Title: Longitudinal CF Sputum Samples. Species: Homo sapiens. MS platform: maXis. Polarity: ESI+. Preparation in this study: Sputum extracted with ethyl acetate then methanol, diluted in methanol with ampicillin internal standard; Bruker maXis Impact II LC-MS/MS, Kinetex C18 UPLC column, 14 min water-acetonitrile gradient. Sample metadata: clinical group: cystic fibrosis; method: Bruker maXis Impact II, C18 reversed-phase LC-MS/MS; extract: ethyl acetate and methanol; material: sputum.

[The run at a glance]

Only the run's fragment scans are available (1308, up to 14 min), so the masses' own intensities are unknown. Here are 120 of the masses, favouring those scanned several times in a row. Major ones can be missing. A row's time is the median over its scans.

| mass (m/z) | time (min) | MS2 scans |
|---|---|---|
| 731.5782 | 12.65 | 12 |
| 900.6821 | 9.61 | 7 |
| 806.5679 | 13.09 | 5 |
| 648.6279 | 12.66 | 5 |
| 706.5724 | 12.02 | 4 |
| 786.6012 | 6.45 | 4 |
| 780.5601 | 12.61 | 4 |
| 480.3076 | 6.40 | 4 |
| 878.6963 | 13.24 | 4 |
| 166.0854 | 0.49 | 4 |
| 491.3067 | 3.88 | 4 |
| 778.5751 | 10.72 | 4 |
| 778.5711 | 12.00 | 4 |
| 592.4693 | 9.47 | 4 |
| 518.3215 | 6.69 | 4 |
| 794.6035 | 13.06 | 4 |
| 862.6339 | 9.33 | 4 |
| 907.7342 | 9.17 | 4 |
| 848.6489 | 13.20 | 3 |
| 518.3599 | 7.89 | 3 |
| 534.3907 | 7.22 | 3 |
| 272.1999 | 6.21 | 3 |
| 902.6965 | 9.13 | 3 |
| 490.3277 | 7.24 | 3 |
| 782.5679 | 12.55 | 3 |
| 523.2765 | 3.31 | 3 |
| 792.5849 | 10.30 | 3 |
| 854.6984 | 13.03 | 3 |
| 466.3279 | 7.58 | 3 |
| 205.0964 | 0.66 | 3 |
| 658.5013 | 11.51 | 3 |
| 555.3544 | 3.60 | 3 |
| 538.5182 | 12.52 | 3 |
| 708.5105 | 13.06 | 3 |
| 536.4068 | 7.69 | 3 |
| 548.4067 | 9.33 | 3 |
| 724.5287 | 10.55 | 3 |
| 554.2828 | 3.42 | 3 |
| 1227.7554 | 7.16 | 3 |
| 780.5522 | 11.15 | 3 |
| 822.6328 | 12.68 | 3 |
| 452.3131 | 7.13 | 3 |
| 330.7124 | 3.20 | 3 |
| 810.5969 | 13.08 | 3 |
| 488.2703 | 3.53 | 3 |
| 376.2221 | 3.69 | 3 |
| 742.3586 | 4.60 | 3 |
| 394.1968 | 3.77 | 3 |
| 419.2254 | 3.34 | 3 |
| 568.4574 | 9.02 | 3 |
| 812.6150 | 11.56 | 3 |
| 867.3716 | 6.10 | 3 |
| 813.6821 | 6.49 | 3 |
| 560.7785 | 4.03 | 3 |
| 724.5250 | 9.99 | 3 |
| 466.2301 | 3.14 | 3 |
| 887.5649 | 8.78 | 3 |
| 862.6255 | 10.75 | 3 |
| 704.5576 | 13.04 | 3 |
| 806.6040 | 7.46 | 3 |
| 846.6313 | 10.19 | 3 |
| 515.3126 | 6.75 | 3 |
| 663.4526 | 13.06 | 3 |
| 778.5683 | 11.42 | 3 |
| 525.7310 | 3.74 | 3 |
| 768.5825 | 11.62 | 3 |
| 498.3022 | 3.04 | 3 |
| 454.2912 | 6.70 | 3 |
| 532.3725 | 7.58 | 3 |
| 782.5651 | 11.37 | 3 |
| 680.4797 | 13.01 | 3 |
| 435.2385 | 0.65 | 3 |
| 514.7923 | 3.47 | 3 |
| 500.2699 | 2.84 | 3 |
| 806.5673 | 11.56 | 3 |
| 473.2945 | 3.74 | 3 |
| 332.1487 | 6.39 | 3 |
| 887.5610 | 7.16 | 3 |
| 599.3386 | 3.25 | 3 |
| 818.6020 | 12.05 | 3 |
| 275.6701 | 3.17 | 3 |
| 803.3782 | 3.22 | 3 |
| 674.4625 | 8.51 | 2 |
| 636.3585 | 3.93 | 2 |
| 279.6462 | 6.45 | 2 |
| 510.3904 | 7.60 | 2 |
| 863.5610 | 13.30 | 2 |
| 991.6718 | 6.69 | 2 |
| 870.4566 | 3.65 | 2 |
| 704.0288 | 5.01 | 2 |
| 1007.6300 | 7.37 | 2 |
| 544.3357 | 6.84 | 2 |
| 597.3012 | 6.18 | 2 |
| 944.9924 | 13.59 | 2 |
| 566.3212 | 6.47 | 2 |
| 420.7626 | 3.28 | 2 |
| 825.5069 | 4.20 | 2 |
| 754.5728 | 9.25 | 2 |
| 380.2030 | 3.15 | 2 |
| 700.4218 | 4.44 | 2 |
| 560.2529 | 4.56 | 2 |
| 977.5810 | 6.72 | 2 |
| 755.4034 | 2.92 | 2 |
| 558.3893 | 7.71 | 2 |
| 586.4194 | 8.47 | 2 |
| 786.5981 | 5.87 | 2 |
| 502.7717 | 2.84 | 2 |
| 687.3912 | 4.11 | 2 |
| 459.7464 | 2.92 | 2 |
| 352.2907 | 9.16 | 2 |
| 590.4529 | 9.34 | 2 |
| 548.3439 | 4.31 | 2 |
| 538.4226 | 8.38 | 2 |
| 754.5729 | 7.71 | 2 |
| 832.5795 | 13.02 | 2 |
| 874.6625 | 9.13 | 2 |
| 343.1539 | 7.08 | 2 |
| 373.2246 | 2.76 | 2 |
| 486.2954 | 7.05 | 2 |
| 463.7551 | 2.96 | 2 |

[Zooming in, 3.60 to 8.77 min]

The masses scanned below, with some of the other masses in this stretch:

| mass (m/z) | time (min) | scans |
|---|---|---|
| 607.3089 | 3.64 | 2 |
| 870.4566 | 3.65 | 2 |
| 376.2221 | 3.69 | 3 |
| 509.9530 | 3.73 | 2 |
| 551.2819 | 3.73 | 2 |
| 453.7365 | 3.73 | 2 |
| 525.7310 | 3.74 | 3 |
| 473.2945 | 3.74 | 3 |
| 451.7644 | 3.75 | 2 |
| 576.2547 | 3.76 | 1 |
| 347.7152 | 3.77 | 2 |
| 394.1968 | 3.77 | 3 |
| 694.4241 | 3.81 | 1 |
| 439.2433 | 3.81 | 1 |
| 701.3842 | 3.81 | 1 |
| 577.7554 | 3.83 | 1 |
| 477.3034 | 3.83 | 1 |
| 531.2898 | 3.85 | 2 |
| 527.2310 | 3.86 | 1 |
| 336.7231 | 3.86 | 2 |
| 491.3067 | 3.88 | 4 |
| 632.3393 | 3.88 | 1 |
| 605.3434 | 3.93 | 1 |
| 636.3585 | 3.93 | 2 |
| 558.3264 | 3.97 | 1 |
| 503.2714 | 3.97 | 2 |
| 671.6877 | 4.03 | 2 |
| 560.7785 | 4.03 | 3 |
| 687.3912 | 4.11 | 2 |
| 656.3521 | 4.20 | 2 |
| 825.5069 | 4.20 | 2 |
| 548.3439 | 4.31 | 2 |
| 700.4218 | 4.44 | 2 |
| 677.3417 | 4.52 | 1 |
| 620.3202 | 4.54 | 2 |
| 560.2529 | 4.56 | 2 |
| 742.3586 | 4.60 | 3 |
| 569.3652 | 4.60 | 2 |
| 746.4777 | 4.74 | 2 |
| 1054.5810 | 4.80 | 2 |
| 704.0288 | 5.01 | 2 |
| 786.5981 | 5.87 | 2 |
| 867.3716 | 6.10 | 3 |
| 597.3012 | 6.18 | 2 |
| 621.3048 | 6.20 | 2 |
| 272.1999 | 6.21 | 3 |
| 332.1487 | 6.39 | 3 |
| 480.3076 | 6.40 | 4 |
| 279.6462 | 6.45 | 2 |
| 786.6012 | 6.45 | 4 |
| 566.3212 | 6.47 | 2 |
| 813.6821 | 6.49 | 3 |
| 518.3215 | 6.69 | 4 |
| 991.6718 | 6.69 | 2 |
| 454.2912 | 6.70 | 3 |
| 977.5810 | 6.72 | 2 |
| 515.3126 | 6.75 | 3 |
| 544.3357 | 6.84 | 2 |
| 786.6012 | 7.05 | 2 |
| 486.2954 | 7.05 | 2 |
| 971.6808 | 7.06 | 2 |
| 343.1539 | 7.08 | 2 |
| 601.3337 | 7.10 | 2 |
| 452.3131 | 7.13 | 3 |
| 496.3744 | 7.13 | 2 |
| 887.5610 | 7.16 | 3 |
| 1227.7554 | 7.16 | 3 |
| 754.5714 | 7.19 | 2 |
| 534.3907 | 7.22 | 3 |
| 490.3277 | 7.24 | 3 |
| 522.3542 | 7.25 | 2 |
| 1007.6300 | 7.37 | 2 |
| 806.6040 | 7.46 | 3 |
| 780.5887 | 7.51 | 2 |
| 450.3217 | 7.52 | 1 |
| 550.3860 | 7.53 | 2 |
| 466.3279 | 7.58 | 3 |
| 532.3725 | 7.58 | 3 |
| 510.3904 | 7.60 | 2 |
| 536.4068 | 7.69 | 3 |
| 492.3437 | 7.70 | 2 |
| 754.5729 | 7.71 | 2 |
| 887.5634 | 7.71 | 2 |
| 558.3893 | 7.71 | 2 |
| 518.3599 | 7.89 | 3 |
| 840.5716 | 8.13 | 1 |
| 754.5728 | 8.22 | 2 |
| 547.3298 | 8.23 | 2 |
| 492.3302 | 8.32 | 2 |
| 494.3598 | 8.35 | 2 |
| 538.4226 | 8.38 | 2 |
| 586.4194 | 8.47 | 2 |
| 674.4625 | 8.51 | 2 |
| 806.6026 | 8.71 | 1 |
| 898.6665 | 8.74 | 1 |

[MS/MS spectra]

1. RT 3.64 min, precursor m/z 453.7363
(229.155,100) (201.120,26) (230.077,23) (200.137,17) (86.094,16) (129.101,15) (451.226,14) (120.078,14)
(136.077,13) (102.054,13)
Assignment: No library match. No formula scored well. By mass alone: 102.054 C4H8NO2+.

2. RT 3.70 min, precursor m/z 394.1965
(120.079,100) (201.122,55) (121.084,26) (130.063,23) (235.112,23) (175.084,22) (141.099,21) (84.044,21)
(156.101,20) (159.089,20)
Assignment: Tentative composition C19H28N3O6+.
Peaks: 201.122 = C9H17N2O3+; 156.101 = C8H14NO2+; 120.079 = C8H10N+; 84.044 = C4H6NO+
Chance of each structure for C19H27N3O6 [M+H]+: 0.07 Glu-Val-Phe, CC(C)C(NC(=O)C(N)CCC(=O)O)C(=O)NC(Cc1ccccc1)C(=O)O; 0.04 Asp-Leu-Phe, CC(C)CC(NC(=O)C(N)CC(=O)O)C(=O)NC(Cc1ccccc1)C(=O)O; 0.04 Asp-Phe-Leu, CC(C)CC(NC(=O)C(Cc1ccccc1)NC(=O)C(N)CC(=O)O)C(=O)O; 0.85 other

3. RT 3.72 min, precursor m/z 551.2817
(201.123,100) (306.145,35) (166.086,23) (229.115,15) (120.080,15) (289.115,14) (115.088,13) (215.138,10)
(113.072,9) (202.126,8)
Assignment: Likely formula C25H38N6O8 ([M+H]+, ion C25H39N6O8+).
Peaks: 229.115 = C8H15N5O3+•; 215.138 = C10H19N2O3+; 201.123 = C9H17N2O3+; 166.086 = C9H12NO2+; 120.080 = C8H10N+

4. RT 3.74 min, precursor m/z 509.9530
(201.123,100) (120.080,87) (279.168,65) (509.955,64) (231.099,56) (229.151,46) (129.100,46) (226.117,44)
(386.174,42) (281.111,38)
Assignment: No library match. No formula scored well. By mass alone: 120.080 C8H10N+. Often a marker: 120.080 (phenylalanine immonium); isomers are possible.

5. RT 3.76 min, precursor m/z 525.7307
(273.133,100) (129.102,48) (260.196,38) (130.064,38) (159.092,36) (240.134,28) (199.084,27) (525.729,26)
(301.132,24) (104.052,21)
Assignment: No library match. No formula scored well. By mass alone: 130.064 C9H8N+, 129.102 C6H13N2O+. Often a marker: 130.064 (indole methylene); isomers are possible.

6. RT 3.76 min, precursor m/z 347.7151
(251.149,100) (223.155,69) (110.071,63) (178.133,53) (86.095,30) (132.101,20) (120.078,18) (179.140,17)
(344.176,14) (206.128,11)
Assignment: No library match. No formula scored well. By mass alone: 86.095 C5H12N+. Often a marker: 86.095 (leucine or isoleucine immonium); isomers are possible.

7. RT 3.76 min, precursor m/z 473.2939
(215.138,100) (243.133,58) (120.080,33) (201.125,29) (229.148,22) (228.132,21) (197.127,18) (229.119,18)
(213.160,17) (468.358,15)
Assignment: Tentative composition C22H41N4O7+. The call may need more than this one scan.
Peaks: 243.133 = C11H19N2O4+; 229.119 = C13H15N3O+•; 228.132 = C10H18N3O3+; 215.138 = C10H19N2O3+; 201.125 = C12H15N3+•; 197.127 = C10H17N2O2+; 120.080 = C8H10N+

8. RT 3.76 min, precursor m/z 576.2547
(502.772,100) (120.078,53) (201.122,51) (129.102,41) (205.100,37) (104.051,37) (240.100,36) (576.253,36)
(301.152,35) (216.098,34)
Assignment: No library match. No formula scored well. By mass alone: 129.102 C6H13N2O+.

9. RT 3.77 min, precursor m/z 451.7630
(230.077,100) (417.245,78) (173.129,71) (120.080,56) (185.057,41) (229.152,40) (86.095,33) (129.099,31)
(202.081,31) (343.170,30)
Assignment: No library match. No formula scored well. By mass alone: 120.080 C8H10N+, 86.095 C5H12N+. Often a marker: 120.080 (phenylalanine immonium), 86.095 (leucine or isoleucine immonium); isomers are possible.

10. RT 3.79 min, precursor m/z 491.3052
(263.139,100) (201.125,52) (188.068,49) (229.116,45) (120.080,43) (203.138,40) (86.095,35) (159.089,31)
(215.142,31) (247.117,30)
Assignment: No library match. No formula scored well. By mass alone: 120.080 C8H10N+, 86.095 C5H12N+. Often a marker: 120.080 (phenylalanine immonium), 86.095 (leucine or isoleucine immonium); isomers are possible.

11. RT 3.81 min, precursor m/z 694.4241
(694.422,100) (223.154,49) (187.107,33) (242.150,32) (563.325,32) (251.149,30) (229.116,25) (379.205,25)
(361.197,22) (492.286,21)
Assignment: Likely formula C32H55N9O8 ([M+H]+, ion C32H56N9O8+).
Peaks: 694.422 = C32H56N9O8+ precursor; 563.325 = C26H43N8O6+; 223.154 = C11H19N4O+; 187.107 = C8H15N2O3+

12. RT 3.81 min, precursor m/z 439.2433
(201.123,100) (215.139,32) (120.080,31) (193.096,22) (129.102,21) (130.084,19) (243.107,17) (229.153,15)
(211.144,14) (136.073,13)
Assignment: Tentative composition C22H35N2O7+. This scan alone may not settle the call.
Peaks: 229.153 = C11H21N2O3+; 215.139 = C10H19N2O3+; 211.144 = C11H19N2O2+; 201.123 = C9H17N2O3+; 193.096 = C10H13N2O2+; 129.102 = C6H13N2O+; 120.080 = C8H10N+

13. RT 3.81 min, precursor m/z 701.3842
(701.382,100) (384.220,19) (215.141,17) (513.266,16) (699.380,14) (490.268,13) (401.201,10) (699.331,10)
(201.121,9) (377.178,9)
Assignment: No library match. Tentative formulas, best first: C38H52F3N4O5+, score 0.19.

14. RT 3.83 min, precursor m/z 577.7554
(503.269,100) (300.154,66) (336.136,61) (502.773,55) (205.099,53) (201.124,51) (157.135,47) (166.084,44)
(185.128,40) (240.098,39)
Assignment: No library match. No formula scored well.

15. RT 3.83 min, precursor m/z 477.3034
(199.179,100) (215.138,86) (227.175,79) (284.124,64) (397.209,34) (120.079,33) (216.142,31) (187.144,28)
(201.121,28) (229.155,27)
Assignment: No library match. No formula scored well.

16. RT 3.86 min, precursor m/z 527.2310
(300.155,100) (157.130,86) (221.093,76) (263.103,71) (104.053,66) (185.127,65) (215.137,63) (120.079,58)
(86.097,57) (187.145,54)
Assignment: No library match. No formula scored well. By mass alone: 86.097 C5H12N+. Often a marker: 86.097 (leucine or isoleucine immonium); isomers are possible.

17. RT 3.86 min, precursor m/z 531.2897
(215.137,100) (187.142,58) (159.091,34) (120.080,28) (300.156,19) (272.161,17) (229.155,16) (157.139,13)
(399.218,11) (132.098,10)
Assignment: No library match. Tentative formulas, best first: C25H43N2O10+, score 0.12. By mass alone: 159.091 C10H11N2+, 120.080 C8H10N+. Often a marker: 159.091 (tryptophan immonium), 120.080 (phenylalanine immonium); isomers are possible.

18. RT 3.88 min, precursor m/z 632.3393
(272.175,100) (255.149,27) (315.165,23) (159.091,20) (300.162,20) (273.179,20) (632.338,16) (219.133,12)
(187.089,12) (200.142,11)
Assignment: Tentative composition C30H46N7O8+. This scan alone may not settle the call.
Peaks: 632.338 = C30H46N7O8+ precursor; 315.165 = C13H23N4O5+; 272.175 = C16H22N3O+; 255.149 = C16H19N2O+; 219.133 = C9H19N2O4+; 200.142 = C14H18N+; 159.091 = C10H11N2+

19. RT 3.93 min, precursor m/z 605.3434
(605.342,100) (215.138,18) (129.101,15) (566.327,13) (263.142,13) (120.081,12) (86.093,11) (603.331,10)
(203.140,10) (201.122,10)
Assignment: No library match. No formula scored well. By mass alone: 120.081 C8H10N+. Often a marker: 120.081 (phenylalanine immonium); isomers are possible.

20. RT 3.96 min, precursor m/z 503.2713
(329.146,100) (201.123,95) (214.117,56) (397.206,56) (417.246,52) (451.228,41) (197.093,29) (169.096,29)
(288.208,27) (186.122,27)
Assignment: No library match. No formula scored well.

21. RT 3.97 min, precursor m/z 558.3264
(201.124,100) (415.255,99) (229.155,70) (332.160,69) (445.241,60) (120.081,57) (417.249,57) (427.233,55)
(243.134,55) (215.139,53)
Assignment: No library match. No formula scored well. By mass alone: 120.081 C8H10N+. Often a marker: 120.081 (phenylalanine immonium); isomers are possible.

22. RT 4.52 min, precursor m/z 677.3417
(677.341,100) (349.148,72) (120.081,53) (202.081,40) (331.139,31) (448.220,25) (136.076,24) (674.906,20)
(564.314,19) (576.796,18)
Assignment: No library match. No formula scored well. By mass alone: 136.076 C8H10NO+, 120.081 C8H10N+. Often a marker: 136.076 (tyrosine immonium), 120.081 (phenylalanine immonium); isomers are possible.

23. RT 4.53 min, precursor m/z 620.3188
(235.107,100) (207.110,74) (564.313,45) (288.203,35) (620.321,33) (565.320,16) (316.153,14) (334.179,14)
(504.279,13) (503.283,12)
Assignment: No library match. No formula scored well.

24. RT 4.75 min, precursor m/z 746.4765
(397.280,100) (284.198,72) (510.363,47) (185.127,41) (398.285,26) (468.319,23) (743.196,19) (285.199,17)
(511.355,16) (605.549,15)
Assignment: Tentative composition C38H64N7O8+.
Peaks: 468.319 = C28H42N3O3+; 397.280 = C20H37N4O4+; 185.127 = C9H17N2O2+
Chance of each structure for C38H63N7O8 [M+H]+: 0.19 CCC(C)C(NC(=O)C(CC(C)C)NC(=O)C(NC(=O)C(CC(C)C)NC(=O)C(C)N)C(C)C)C(=O)NC(C)C(=O)NC(Cc1ccccc1)C(=O)O; 0.81 other

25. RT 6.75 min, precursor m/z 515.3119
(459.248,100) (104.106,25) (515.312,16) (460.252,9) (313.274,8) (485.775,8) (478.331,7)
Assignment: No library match. No formula scored well. Neutral losses: C4H8 to 459.248. By mass alone: 104.106 C5H14NO+. Often a marker: 104.106 (choline); isomers are possible.

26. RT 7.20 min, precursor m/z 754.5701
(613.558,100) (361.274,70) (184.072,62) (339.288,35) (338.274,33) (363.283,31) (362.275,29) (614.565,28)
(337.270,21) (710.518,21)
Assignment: Composition C43H81NO7P+; not identified further.
Peaks: 710.518 = C41H75O7P+•; 339.288 = C21H39O3+; 337.270 = C21H37O3+

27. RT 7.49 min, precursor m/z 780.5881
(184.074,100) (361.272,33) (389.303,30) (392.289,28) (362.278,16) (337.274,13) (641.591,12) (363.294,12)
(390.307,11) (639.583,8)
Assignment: Tentative composition C45H83NO7P+.
Peaks: 392.289 = C20H43NO4P+; 389.303 = C25H41O3+; 361.272 = C23H37O3+

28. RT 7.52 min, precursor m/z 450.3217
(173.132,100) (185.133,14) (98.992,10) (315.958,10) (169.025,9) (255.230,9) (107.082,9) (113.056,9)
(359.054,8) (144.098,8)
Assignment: Tentative composition C26H44NO5+. This scan alone may not settle the call.
Peaks: 255.230 = C16H31O2+; 185.133 = C14H17+; 173.132 = C13H17+

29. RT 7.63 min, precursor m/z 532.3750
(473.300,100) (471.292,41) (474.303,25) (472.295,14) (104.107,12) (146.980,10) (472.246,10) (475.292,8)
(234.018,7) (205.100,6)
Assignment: A weak lead: LPC O-18:0, C26H56NO6P, [M+Na]+. This scan alone may not settle the call.
Peaks: 473.300 = C23H47NaO6P+ loss of C3H9N; 146.980 = C2H5NaO4P+; 104.107 = C5H14NO+

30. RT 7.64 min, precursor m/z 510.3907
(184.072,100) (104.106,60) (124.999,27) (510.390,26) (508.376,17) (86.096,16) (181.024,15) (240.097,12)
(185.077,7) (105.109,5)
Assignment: Elutes with scan 29, and the two masses fit one molecule, C26H56NO6P, as [M+Na]+ there and [M+H]+ here. Level 3: C26H56NO6P | [M+H]+ | LPC O-18:0 or isomer.
Peaks: 510.390 = C26H57NO6P+ precursor; 124.999 = C2H6O4P+; 104.106 = C5H14NO+; 86.096 = C5H12N+

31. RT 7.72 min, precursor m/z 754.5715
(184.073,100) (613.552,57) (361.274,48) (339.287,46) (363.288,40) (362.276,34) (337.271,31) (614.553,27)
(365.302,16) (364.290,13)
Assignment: Tentative composition C43H81NO7P+.
Peaks: 613.552 = C41H73O3+; 365.302 = C23H41O3+; 363.288 = C23H39O3+; 339.287 = C21H39O3+; 337.271 = C21H37O3+

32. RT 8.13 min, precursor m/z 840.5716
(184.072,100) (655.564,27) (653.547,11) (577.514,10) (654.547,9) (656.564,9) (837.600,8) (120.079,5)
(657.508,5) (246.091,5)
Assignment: Likely formula C46H82NO10P ([M+H]+, ion C46H83NO10P+). Likely class: Glycerophospholipids.
Peaks: 655.564 = C43H75O4+; 577.514 = C37H69O4+; 246.091 = C17H12NO+; 120.079 = C8H10N+

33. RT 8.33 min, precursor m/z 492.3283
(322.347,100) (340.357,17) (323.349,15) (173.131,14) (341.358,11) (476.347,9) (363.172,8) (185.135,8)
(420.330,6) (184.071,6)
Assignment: Tentative composition C28H46NO6+. This scan alone may not settle the call.

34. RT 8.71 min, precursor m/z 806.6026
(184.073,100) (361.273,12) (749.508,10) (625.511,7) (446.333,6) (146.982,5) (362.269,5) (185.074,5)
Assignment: Tentative composition C47H85NO7P+. This scan alone may not settle the call.
Peaks: 362.269 = C22H36NO3+; 361.273 = C23H37O3+

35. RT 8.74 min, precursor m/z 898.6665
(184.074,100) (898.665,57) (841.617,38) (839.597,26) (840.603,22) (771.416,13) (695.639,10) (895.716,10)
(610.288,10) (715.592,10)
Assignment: Tentative composition C54H93NO7P+.
Peaks: 898.665 = C54H93NO7P+ precursor; 840.603 = C51H85O7P+•

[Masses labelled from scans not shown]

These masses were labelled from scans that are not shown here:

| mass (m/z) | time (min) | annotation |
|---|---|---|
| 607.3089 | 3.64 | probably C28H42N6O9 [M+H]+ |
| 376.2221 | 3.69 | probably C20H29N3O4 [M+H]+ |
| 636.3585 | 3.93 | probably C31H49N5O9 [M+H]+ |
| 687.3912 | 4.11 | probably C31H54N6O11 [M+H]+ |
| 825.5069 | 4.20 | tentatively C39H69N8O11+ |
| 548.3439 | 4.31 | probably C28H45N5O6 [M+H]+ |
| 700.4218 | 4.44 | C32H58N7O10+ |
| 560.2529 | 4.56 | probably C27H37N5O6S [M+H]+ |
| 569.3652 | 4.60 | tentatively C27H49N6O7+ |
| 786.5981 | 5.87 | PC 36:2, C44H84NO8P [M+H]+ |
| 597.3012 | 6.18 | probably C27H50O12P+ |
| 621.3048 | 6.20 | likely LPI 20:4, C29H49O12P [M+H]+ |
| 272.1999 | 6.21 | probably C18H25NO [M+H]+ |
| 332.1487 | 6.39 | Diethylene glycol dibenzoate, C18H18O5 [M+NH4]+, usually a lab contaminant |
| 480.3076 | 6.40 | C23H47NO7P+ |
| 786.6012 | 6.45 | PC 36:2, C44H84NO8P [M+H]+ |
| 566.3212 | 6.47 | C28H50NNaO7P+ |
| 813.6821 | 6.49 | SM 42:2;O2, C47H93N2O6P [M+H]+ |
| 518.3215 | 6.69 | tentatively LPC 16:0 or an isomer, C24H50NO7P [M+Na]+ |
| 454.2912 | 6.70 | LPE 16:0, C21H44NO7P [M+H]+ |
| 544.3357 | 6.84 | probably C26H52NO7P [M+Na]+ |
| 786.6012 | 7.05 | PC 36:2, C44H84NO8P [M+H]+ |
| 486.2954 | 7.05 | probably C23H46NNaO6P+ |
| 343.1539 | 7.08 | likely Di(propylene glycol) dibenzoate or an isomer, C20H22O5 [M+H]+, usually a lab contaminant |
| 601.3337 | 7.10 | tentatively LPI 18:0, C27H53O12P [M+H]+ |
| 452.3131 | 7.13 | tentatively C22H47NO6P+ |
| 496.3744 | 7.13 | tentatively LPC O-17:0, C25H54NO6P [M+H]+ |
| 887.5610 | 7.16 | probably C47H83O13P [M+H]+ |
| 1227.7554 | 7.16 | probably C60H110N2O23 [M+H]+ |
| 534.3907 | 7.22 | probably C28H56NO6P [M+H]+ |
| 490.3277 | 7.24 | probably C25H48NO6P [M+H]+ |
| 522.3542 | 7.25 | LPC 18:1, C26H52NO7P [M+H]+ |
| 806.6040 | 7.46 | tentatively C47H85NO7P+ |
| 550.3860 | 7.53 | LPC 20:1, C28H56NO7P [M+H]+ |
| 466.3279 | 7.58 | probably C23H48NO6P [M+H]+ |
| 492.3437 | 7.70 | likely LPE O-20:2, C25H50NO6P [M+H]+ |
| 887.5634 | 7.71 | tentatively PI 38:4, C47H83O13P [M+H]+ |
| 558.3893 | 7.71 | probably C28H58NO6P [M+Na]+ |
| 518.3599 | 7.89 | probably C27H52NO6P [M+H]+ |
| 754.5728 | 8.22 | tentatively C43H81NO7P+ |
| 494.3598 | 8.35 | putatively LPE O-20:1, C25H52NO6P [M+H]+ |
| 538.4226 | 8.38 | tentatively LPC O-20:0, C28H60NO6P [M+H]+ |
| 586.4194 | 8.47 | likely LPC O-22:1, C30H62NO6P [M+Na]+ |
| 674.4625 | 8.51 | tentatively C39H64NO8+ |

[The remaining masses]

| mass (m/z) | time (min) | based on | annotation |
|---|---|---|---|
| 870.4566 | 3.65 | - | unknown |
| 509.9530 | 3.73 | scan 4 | unknown |
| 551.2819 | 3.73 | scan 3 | probably C25H38N6O8 [M+H]+ |
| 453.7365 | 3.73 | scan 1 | unknown |
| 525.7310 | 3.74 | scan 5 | unknown |
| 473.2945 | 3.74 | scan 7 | tentatively C22H41N4O7+ |
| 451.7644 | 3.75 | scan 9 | unknown |
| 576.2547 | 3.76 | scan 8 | unknown |
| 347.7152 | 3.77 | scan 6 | unknown |
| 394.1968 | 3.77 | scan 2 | tentatively C19H28N3O6+ |
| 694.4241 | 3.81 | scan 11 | probably C32H55N9O8 [M+H]+ |
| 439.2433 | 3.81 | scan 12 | tentatively C22H35N2O7+ |
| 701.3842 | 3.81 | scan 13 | unknown |
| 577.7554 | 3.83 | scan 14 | unknown |
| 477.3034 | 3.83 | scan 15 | unknown |
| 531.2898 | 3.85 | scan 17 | unknown |
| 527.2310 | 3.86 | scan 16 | unknown |
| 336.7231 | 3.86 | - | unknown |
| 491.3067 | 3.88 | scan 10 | unknown |
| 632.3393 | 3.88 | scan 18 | tentatively C30H46N7O8+ |
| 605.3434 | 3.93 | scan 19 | unknown |
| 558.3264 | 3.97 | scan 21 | unknown |
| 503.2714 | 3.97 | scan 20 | unknown |
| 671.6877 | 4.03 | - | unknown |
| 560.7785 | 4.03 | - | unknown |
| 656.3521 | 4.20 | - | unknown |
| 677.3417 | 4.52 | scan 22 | unknown |
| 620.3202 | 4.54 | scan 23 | unknown |
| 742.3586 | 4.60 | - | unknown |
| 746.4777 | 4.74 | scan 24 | tentatively C38H64N7O8+ |
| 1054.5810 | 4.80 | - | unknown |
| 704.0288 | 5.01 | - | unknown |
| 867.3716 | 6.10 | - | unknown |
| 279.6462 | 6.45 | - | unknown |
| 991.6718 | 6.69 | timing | probably [2M+H]+ of the molecule that gives 518.3215 (tentatively LPC 16:0 or an isomer) |
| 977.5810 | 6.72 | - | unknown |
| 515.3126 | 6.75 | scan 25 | unknown |
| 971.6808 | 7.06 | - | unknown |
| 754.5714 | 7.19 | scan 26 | C43H81NO7P+ |
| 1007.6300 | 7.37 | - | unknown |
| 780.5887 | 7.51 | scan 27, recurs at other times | tentatively C45H83NO7P+ (perhaps background, or a peak's tail) |
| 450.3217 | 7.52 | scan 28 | tentatively C26H44NO5+ |
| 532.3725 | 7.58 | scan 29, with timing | probably [M+Na]+ of the molecule that gives 510.3904 (tentatively LPC O-18:0 or an isomer) |
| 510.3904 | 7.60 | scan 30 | tentatively LPC O-18:0 or an isomer, C26H56NO6P [M+H]+ |
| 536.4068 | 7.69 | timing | probably [M+H]+ of the molecule that gives 558.3893 (C28H58NO6P) |
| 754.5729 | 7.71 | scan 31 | tentatively C43H81NO7P+ |
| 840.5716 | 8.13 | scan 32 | probably C46H82NO10P [M+H]+ |
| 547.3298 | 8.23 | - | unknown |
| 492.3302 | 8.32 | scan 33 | tentatively C28H46NO6+ |
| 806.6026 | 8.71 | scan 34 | tentatively C47H85NO7P+ |
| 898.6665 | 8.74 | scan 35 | tentatively C54H93NO7P+ |

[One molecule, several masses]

- At 6.69 min, 2 masses probably come from one molecule, tentatively LPC 16:0 or an isomer (C24H50NO7P): 518.3215 [M+Na]+ and 991.6718 [2M+H]+.
- At 7.60 min, 2 masses probably come from one molecule, tentatively LPC O-18:0 or an isomer (C26H56NO6P): 510.3904 [M+H]+ and 532.3725 [M+Na]+.
- At 7.71 min, 2 masses probably come from one molecule, C28H58NO6P: 558.3893 [M+Na]+ and 536.4068 [M+H]+.